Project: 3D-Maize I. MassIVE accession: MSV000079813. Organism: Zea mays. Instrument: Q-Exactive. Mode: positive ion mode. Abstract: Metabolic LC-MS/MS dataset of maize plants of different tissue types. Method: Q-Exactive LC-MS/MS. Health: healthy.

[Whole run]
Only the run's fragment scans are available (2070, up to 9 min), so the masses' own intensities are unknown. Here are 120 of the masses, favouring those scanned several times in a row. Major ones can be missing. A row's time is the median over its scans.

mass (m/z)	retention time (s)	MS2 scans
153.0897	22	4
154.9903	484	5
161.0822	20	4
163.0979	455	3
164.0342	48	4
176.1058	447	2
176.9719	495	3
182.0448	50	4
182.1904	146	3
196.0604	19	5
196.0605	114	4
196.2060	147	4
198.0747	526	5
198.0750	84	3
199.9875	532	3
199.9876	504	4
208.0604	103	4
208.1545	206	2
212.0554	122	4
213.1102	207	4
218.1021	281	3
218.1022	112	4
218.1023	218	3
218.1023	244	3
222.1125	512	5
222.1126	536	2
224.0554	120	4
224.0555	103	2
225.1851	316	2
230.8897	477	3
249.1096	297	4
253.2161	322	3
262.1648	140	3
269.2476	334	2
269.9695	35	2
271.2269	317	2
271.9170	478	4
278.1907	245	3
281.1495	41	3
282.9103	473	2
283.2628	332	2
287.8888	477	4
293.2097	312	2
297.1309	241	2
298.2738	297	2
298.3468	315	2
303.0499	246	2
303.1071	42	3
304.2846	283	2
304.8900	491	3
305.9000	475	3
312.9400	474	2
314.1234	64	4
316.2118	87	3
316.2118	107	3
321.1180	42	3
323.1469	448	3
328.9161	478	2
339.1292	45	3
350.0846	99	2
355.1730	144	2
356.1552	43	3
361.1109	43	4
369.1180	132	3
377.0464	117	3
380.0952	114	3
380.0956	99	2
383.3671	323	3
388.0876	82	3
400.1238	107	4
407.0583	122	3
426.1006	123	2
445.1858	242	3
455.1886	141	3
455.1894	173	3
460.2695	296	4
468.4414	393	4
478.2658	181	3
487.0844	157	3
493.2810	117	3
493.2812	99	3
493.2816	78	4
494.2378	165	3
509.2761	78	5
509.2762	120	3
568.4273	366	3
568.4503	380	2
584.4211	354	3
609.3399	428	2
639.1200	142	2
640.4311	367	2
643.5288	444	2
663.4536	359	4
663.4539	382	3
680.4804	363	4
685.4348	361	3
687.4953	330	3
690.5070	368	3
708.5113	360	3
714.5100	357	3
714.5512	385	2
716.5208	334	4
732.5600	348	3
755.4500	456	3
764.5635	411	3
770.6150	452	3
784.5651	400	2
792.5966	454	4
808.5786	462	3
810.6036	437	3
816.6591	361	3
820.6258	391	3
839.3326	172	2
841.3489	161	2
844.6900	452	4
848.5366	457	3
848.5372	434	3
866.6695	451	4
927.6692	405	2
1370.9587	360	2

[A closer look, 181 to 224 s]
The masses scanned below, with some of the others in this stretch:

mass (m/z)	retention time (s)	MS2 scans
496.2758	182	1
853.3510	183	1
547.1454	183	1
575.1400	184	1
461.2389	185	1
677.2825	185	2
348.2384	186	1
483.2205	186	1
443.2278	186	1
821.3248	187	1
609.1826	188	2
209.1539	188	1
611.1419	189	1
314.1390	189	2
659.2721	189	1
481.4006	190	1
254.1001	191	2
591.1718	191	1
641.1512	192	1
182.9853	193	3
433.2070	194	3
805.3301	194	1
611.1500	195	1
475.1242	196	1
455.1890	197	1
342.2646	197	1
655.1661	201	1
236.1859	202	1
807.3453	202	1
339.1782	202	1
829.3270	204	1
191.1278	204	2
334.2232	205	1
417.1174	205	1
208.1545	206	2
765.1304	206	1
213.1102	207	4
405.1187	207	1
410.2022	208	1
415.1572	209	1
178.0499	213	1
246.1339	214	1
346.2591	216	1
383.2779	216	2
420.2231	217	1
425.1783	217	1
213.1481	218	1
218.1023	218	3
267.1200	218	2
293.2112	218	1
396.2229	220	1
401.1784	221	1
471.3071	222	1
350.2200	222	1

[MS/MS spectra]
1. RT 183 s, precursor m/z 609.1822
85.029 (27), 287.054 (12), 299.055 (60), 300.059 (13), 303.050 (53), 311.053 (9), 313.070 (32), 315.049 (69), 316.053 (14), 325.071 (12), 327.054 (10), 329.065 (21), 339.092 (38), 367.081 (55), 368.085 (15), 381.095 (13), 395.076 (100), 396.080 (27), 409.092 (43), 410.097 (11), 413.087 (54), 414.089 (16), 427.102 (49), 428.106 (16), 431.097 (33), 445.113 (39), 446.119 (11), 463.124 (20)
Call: The ion is C28H33O15+.

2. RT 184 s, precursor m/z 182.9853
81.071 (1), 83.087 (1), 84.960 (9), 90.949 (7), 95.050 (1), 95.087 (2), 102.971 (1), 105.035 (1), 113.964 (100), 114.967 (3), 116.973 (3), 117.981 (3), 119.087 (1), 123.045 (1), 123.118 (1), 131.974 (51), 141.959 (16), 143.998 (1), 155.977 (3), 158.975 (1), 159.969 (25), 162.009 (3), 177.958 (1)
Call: Reads as inorganic or metal-containing ion.

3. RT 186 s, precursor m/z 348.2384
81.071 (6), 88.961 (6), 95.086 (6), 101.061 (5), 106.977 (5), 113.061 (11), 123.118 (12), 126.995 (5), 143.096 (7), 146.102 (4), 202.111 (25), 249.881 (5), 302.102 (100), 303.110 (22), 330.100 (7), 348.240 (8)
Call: By mass alone: 123.118 C9H15+, 95.086 C7H11+. No confident formula. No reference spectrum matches.

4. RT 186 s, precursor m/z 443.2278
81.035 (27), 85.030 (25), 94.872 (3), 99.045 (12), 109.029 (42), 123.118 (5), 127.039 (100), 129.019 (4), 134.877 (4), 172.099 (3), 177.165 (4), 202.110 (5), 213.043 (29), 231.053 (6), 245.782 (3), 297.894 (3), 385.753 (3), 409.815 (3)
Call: Tentative composition C22H35O9+. Another ion of the same compound would help confirm this.
Peak formulas, by exact mass:
129.019 = C5H5O4+
127.039 = C6H7O3+
123.118 = C9H15+
109.029 = C6H5O2+
99.045 = C5H7O2+

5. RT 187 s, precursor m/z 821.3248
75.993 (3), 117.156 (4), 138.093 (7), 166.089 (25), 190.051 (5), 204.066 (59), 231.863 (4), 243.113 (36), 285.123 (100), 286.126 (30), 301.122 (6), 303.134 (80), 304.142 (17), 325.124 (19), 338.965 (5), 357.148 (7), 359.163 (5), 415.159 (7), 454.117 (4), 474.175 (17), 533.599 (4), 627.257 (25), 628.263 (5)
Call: Likely formula C41H48N4O14 ([M+H]+, ion C41H49N4O14+). Likely class: Tetrapyrroles and derivatives.
Peak formulas, by exact mass:
627.257 = C32H39N2O11+
415.159 = C14H27N2O12+
304.142 = C16H20N2O4+•
303.134 = C16H19N2O4+
243.113 = C14H15N2O2+
204.066 = C11H10NO3+
190.051 = C10H8NO3+
138.093 = C8H12NO+
Candidates, with the chance of each:
COC(=O)C1C(=O)c2c([nH]c(Cc3[nH]c(C=O)c(C)c3CCOC3OC(CO)C(O)C(O)C3O)c2C)C1c1[nH]c(C=C2NC(=O)C(C3CO3)=C2C)c(C)c1CCC(=O)O as [M+H]+ (in silico) 10%
Ep-PxB-2, COC(=O)C1C(=O)c2c([nH]c(Cc3[nH]c(C=O)c(C)c3CCOC3OC(CO)C(O)C(O)C3O)c2C)C1c1[nH]c(C=C2NC(=O)C(C(O)CO)=C2C)c(C)c1CCC(=O)O as [M+H-H2O]+ 4%
COC(=O)C1C(=O)c2c([nH]c(Cc3[nH]c(C=O)c(C)c3CCOC3OC(CO)C=C(O)C3O)c2C)C1c1[nH]c(C=C2NC(=O)C(C(O)CO)=C2C)c(C)c1CCC(=O)O as [M+H]+ (in silico) 3%
none of these 83%

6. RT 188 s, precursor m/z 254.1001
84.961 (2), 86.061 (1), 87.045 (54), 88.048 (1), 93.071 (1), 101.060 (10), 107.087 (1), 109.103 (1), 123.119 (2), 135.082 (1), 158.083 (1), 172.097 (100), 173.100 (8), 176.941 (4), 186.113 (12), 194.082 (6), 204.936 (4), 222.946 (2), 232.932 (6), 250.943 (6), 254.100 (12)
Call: Tentatively 2-[acetyl(2-acetyloxyethyl)amino]ethyl acetate, CC(=O)OCCN(CCOC(C)=O)C(C)=O (C10H17NO5, [M+Na]+).
Peak formulas, by exact mass:
254.100 = C10H17NNaO5+ (precursor)
194.082 = C10H12NO3+
186.113 = C9H16NO3+
172.097 = C8H14NO3+
101.060 = C5H9O2+
87.045 = C4H7O2+
Candidates for C10H17NO5 [M+Na]+, with the chance of each:
2-[acetyl(2-acetyloxyethyl)amino]ethyl acetate, CC(=O)OCCN(CCOC(C)=O)C(C)=O 64%
none of these 36%

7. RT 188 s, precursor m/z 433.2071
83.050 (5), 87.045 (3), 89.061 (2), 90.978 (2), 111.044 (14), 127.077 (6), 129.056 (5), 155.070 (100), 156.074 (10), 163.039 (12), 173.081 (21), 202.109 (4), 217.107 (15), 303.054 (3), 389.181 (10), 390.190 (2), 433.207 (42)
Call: Tentatively 1,4,7,14,17,20-hexaoxacyclohexacosane-8,13,21,26-tetrone, O=C1CCCCC(=O)OCCOCCOC(=O)CCCCC(=O)OCCOCCO1 (C20H32O10, [M+H]+). Likely class: Carboxylic acids and derivatives.
Peak formulas, by exact mass:
433.207 = C20H33O10+ (precursor)
389.181 = C18H29O9+
217.107 = C10H17O5+
173.081 = C8H13O4+
163.039 = C9H7O3+
155.070 = C8H11O3+
111.044 = C6H7O2+
Candidates for C20H32O10 [M+H]+, with the chance of each:
1,4,7,14,17,20-hexaoxacyclohexacosane-8,13,21,26-tetrone, O=C1CCCCC(=O)OCCOCCOC(=O)CCCCC(=O)OCCOCCO1 65%
none of these 35%

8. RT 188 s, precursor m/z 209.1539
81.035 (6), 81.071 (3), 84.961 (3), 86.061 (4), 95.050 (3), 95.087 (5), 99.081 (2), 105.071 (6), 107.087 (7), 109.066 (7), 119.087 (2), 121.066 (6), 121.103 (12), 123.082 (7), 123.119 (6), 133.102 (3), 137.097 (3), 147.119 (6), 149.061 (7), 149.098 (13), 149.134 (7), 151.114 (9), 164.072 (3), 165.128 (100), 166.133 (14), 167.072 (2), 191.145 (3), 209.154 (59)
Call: The ion is C13H21O2+. This scan alone may not settle the call.
Peak formulas, by exact mass:
209.154 = C13H21O2+ (precursor)
165.128 = C11H17O+
105.071 = C8H9+
95.087 = C7H11+

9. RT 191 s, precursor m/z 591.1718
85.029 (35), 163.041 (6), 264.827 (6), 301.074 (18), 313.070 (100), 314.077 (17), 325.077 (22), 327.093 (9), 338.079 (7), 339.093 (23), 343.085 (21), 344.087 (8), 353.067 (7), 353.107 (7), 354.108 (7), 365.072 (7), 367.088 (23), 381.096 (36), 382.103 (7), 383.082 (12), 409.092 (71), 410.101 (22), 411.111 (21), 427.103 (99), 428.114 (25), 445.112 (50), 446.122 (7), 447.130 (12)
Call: Likely formula C28H30O14 ([M+H]+, ion C28H31O14+).
Peak formulas, by exact mass:
447.130 = C22H23O10+
427.103 = C22H19O9+
410.101 = C22H18O8+•
409.092 = C22H17O8+
367.088 = C13H19O12+
365.072 = C13H17O12+
353.067 = C19H13O7+
339.093 = C12H19O11+
327.093 = C11H19O11+
325.077 = C11H17O11+
85.029 = C4H5O2+
Candidates for C28H30O14 [M+H]+, with the chance of each:
COc1cc(-c2cc(=O)c3c(O)c(C4OC(C)C(O)C(=O)C4OC4OC(C)C(O)C(O)C4O)c(O)cc3o2)ccc1O (in silico) 13%
none of these 87%

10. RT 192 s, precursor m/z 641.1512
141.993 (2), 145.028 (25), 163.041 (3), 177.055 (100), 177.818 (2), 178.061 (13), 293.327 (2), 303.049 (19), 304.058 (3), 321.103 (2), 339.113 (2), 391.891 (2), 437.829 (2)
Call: [M+H]+ of C31H28O15; a weak lead is Quercetin-3-O-(6"-feruloyl)-.beta.-galactopyranoside, COc1cc(C=CC(=O)OCC2OC(Oc3c(-c4ccc(O)c(O)c4)oc4cc(O)cc(O)c4c3=O)C(O)C(O)C2O)ccc1O or something close to it. Likely class: Flavonoids.
Peak formulas, by exact mass:
177.055 = C10H9O3+
145.028 = C9H5O2+
Candidates for C31H28O15 [M+H]+, with the chance of each:
Quercetin-3-O-(6"-feruloyl)-.beta.-galactopyranoside, COc1cc(C=CC(=O)OCC2OC(Oc3c(-c4ccc(O)c(O)c4)oc4cc(O)cc(O)c4c3=O)C(O)C(O)C2O)ccc1O 15%
none of these 85%

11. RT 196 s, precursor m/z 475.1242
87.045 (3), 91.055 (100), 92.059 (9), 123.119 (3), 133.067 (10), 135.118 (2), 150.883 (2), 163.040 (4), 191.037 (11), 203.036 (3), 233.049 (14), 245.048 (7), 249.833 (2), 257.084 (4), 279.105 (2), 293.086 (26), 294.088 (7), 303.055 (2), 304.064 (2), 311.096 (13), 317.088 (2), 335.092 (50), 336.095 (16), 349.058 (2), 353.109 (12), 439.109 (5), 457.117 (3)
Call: By mass alone: 91.055 C7H7+. Often a marker: 91.055 (benzyl or tropylium); isomers are possible. No confident formula. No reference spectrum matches.

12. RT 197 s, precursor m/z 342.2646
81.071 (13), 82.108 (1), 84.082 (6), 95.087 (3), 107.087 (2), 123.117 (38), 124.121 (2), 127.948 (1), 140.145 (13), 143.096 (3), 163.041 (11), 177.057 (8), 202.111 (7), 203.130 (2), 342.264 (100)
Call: Tentative composition C19H36NO4+. This scan alone may not settle the call.
Peak formulas, by exact mass:
342.264 = C19H36NO4+ (precursor)
123.117 = C9H15+
107.087 = C8H11+
95.087 = C7H11+
84.082 = C5H10N+
81.071 = C6H9+

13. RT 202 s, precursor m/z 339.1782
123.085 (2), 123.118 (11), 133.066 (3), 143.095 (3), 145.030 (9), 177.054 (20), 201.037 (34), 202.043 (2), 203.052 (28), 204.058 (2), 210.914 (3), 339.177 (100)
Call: Likely formula C16H28O6 ([M+Na]+, ion C16H28NaO6+). Another ion of the same compound would help confirm this.
Peak formulas, by exact mass:
339.177 = C16H28NaO6+ (precursor)
203.052 = C6H12NaO6+
201.037 = C6H10NaO6+
177.054 = C10H9O3+

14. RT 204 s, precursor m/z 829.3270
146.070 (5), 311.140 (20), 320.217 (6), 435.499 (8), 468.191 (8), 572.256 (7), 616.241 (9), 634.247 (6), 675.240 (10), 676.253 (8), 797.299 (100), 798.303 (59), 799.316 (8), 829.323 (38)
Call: The ion is C41H50N4NaO13+. Another ion of the same compound would help confirm this.

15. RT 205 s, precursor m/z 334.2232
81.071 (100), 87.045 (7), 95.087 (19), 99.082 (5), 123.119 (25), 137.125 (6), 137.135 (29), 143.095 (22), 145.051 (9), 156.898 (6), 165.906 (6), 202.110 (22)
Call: Comes out with scan 13, and the two masses fit one molecule, C16H28O6, as [M+Na]+ there and [M+NH4]+ here. So this ion is probably C16H32NO6+.
Peak formulas, by exact mass:
145.051 = C6H9O4+
87.045 = C4H7O2+
81.071 = C6H9+

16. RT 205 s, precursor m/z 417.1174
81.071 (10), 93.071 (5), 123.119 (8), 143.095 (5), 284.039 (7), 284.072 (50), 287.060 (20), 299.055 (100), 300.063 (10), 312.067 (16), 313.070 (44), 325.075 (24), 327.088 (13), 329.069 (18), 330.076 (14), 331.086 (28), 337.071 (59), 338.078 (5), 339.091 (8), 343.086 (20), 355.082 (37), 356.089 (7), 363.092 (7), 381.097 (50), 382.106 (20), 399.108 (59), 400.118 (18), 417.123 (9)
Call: Likely formula C21H20O9 ([M+H]+, ion C21H21O9+).

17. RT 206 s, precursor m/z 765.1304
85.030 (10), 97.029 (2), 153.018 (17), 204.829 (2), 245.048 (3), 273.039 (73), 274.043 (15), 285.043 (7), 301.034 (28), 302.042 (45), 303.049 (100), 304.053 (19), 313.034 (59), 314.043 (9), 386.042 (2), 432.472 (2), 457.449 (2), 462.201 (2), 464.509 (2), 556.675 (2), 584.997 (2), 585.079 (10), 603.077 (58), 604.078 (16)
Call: Likely formula C36H28O19 ([M+H]+, ion C36H29O19+).

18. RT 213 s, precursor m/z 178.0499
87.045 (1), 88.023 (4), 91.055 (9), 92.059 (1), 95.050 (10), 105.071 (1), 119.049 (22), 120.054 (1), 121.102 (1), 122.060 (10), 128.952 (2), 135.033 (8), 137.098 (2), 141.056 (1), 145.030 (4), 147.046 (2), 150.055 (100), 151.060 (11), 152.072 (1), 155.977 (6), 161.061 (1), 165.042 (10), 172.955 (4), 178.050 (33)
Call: Likely formula C9H7NO3 ([M+H]+, ion C9H8NO3+).
Peak formulas, by exact mass:
178.050 = C9H8NO3+ (precursor)
165.042 = C8H7NO3+•
150.055 = C8H8NO2+
122.060 = C7H8NO+
119.049 = C8H7O+
95.050 = C6H7O+
91.055 = C7H7+
Candidates for C9H7NO3 [M+H]+, with the chance of each:
5-Methoxyisatin, COc1ccc2c(c1)C(=O)C(=O)N2 18%
none of these 82%

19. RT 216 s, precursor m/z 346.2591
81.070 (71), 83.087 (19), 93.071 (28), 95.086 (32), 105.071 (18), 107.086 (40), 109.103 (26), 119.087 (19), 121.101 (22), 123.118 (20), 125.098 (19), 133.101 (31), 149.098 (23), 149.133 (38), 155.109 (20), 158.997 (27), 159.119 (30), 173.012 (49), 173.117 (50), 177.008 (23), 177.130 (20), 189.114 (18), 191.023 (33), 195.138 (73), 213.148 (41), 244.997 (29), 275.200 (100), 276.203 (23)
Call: Likely formula C18H32O5 ([M+NH4]+, ion C18H36NO5+).

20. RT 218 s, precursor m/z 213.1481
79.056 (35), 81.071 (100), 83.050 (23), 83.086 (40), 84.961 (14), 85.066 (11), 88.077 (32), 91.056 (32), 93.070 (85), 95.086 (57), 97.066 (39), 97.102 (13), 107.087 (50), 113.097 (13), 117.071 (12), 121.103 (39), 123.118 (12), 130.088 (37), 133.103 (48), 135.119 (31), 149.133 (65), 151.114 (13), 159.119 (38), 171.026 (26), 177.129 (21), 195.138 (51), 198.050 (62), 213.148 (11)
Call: The ion is C12H21O3+. Another ion of the same compound would help confirm this.

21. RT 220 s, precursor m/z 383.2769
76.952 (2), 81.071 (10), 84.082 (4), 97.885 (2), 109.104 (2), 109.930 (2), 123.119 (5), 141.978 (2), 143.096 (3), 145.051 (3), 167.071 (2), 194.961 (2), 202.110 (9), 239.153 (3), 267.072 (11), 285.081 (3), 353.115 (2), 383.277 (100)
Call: By mass alone: 167.071 C9H11O3+, 145.051 C7H5N4+. No confident formula. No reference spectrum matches.

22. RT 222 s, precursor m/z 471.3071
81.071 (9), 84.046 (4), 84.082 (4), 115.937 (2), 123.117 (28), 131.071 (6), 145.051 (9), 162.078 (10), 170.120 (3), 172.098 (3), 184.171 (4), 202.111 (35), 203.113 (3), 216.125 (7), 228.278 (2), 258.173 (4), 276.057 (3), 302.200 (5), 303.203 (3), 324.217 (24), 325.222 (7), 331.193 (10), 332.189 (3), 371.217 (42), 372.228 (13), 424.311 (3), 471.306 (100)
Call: Tentative composition C24H43N2O7+.
Peak formulas, by exact mass:
471.306 = C24H43N2O7+ (precursor)
372.228 = C18H32N2O6+•
371.217 = C18H31N2O6+
324.217 = C18H30NO4+
258.173 = C16H22N2O+•
202.111 = C12H14N2O+•
184.171 = C11H22NO+
172.098 = C8H14NO3+
162.078 = C9H10N2O+•
131.071 = C6H11O3+
123.117 = C9H15+
84.082 = C5H10N+

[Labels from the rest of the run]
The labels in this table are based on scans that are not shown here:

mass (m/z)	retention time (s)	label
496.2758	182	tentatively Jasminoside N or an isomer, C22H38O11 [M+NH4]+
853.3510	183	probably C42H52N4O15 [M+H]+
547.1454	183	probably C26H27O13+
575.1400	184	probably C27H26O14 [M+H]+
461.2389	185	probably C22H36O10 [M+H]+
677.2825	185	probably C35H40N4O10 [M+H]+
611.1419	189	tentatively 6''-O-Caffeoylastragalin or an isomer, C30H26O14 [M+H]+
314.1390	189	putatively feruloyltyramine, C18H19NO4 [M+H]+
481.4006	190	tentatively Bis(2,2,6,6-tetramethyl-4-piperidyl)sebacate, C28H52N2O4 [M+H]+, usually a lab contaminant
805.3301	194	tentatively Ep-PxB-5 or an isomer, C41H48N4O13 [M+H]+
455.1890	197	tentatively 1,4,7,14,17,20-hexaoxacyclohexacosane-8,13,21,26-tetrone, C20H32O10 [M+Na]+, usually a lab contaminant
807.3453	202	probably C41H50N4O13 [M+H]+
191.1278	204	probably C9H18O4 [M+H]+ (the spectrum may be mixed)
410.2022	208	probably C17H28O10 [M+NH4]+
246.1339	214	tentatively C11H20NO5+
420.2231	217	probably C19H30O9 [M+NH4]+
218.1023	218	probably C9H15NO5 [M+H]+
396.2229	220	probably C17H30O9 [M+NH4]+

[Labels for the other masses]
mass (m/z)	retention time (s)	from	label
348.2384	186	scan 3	no label
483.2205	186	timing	probably [M+Na]+ of the molecule that gives 461.2389 (C22H36O10)
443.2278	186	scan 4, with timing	probably [M+H-H2O]+ of the molecule that gives 461.2389 (C22H36O10)
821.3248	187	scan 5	probably C41H48N4O14 [M+H]+
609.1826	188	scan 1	probably C28H33O15+
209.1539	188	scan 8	probably C13H21O2+
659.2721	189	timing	probably [M+H-H2O]+ of the molecule that gives 677.2825 (C35H40N4O10)
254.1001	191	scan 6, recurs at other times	tentatively 2-[acetyl(2-acetyloxyethyl)amino]ethyl acetate, C10H17NO5 [M+Na]+, usually a lab contaminant (perhaps background, or a peak's tail)
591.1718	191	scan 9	probably C28H30O14 [M+H]+
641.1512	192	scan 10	tentatively Quercetin-3-O-(6"-feruloyl)-.beta.-galactopyranoside or an isomer, C31H28O15 [M+H]+
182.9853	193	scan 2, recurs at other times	probably an inorganic or metal-containing ion (perhaps background, or a peak's tail)
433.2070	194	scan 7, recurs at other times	tentatively 1,4,7,14,17,20-hexaoxacyclohexacosane-8,13,21,26-tetrone, C20H32O10 [M+H]+, usually a lab contaminant (perhaps background, or a peak's tail)
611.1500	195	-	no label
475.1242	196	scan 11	no label
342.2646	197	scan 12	tentatively C19H36NO4+
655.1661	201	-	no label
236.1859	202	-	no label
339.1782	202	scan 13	probably C16H28O6 [M+Na]+
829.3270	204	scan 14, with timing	probably [M+Na]+ of the molecule that gives 807.3453 (C41H50N4O13)
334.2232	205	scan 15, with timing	probably [M+NH4]+ of the molecule that gives 339.1782 (C16H28O6)
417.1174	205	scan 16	probably C21H20O9 [M+H]+
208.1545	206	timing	probably [M+NH4]+ of the molecule that gives 191.1278 (C9H18O4)
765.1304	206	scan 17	probably C36H28O19 [M+H]+
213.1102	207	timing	probably [M+Na]+ of the molecule that gives 191.1278 (C9H18O4)
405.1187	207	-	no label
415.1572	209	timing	probably [M+Na]+ of the molecule that gives 410.2022 (C17H28O10)
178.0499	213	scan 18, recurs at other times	probably C9H7NO3 [M+H]+ (perhaps background, or a peak's tail)
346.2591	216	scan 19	probably C18H32O5 [M+NH4]+
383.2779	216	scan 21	no label
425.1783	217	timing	probably [M+Na]+ of the molecule that gives 420.2231 (C19H30O9)
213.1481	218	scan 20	probably C12H21O3+
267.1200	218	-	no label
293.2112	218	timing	probably [M+H-2H2O]+ of the molecule that gives 346.2591 (C18H32O5)
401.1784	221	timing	probably [M+Na]+ of the molecule that gives 396.2229 (C17H30O9)
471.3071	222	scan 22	tentatively C24H43N2O7+
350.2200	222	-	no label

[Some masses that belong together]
- At 185 s, 3 masses probably come from one molecule, C22H36O10: 461.2389 [M+H]+, 483.2205 [M+Na]+ and 443.2278 [M+H-H2O]+.
- At 185 s, 2 masses probably come from one molecule, C35H40N4O10: 677.2825 [M+H]+ and 659.2721 [M+H-H2O]+.
- At 202 s, 2 masses probably come from one molecule, C41H50N4O13: 807.3453 [M+H]+ and 829.3270 [M+Na]+.
- At 202 s, 2 masses probably come from one molecule, C16H28O6: 339.1782 [M+Na]+ and 334.2232 [M+NH4]+.
- At 204 s, 3 masses probably come from one molecule, C9H18O4: 191.1278 [M+H]+, 213.1102 [M+Na]+ and 208.1545 [M+NH4]+.
- At 208 s, 2 masses probably come from one molecule, C17H28O10: 410.2022 [M+NH4]+ and 415.1572 [M+Na]+.
- At 216 s, 2 masses probably come from one molecule, C18H32O5: 346.2591 [M+NH4]+ and 293.2112 [M+H-2H2O]+.
- At 217 s, 2 masses probably come from one molecule, C19H30O9: 420.2231 [M+NH4]+ and 425.1783 [M+Na]+.
- At 220 s, 2 masses probably come from one molecule, C17H30O9: 396.2229 [M+NH4]+ and 401.1784 [M+Na]+.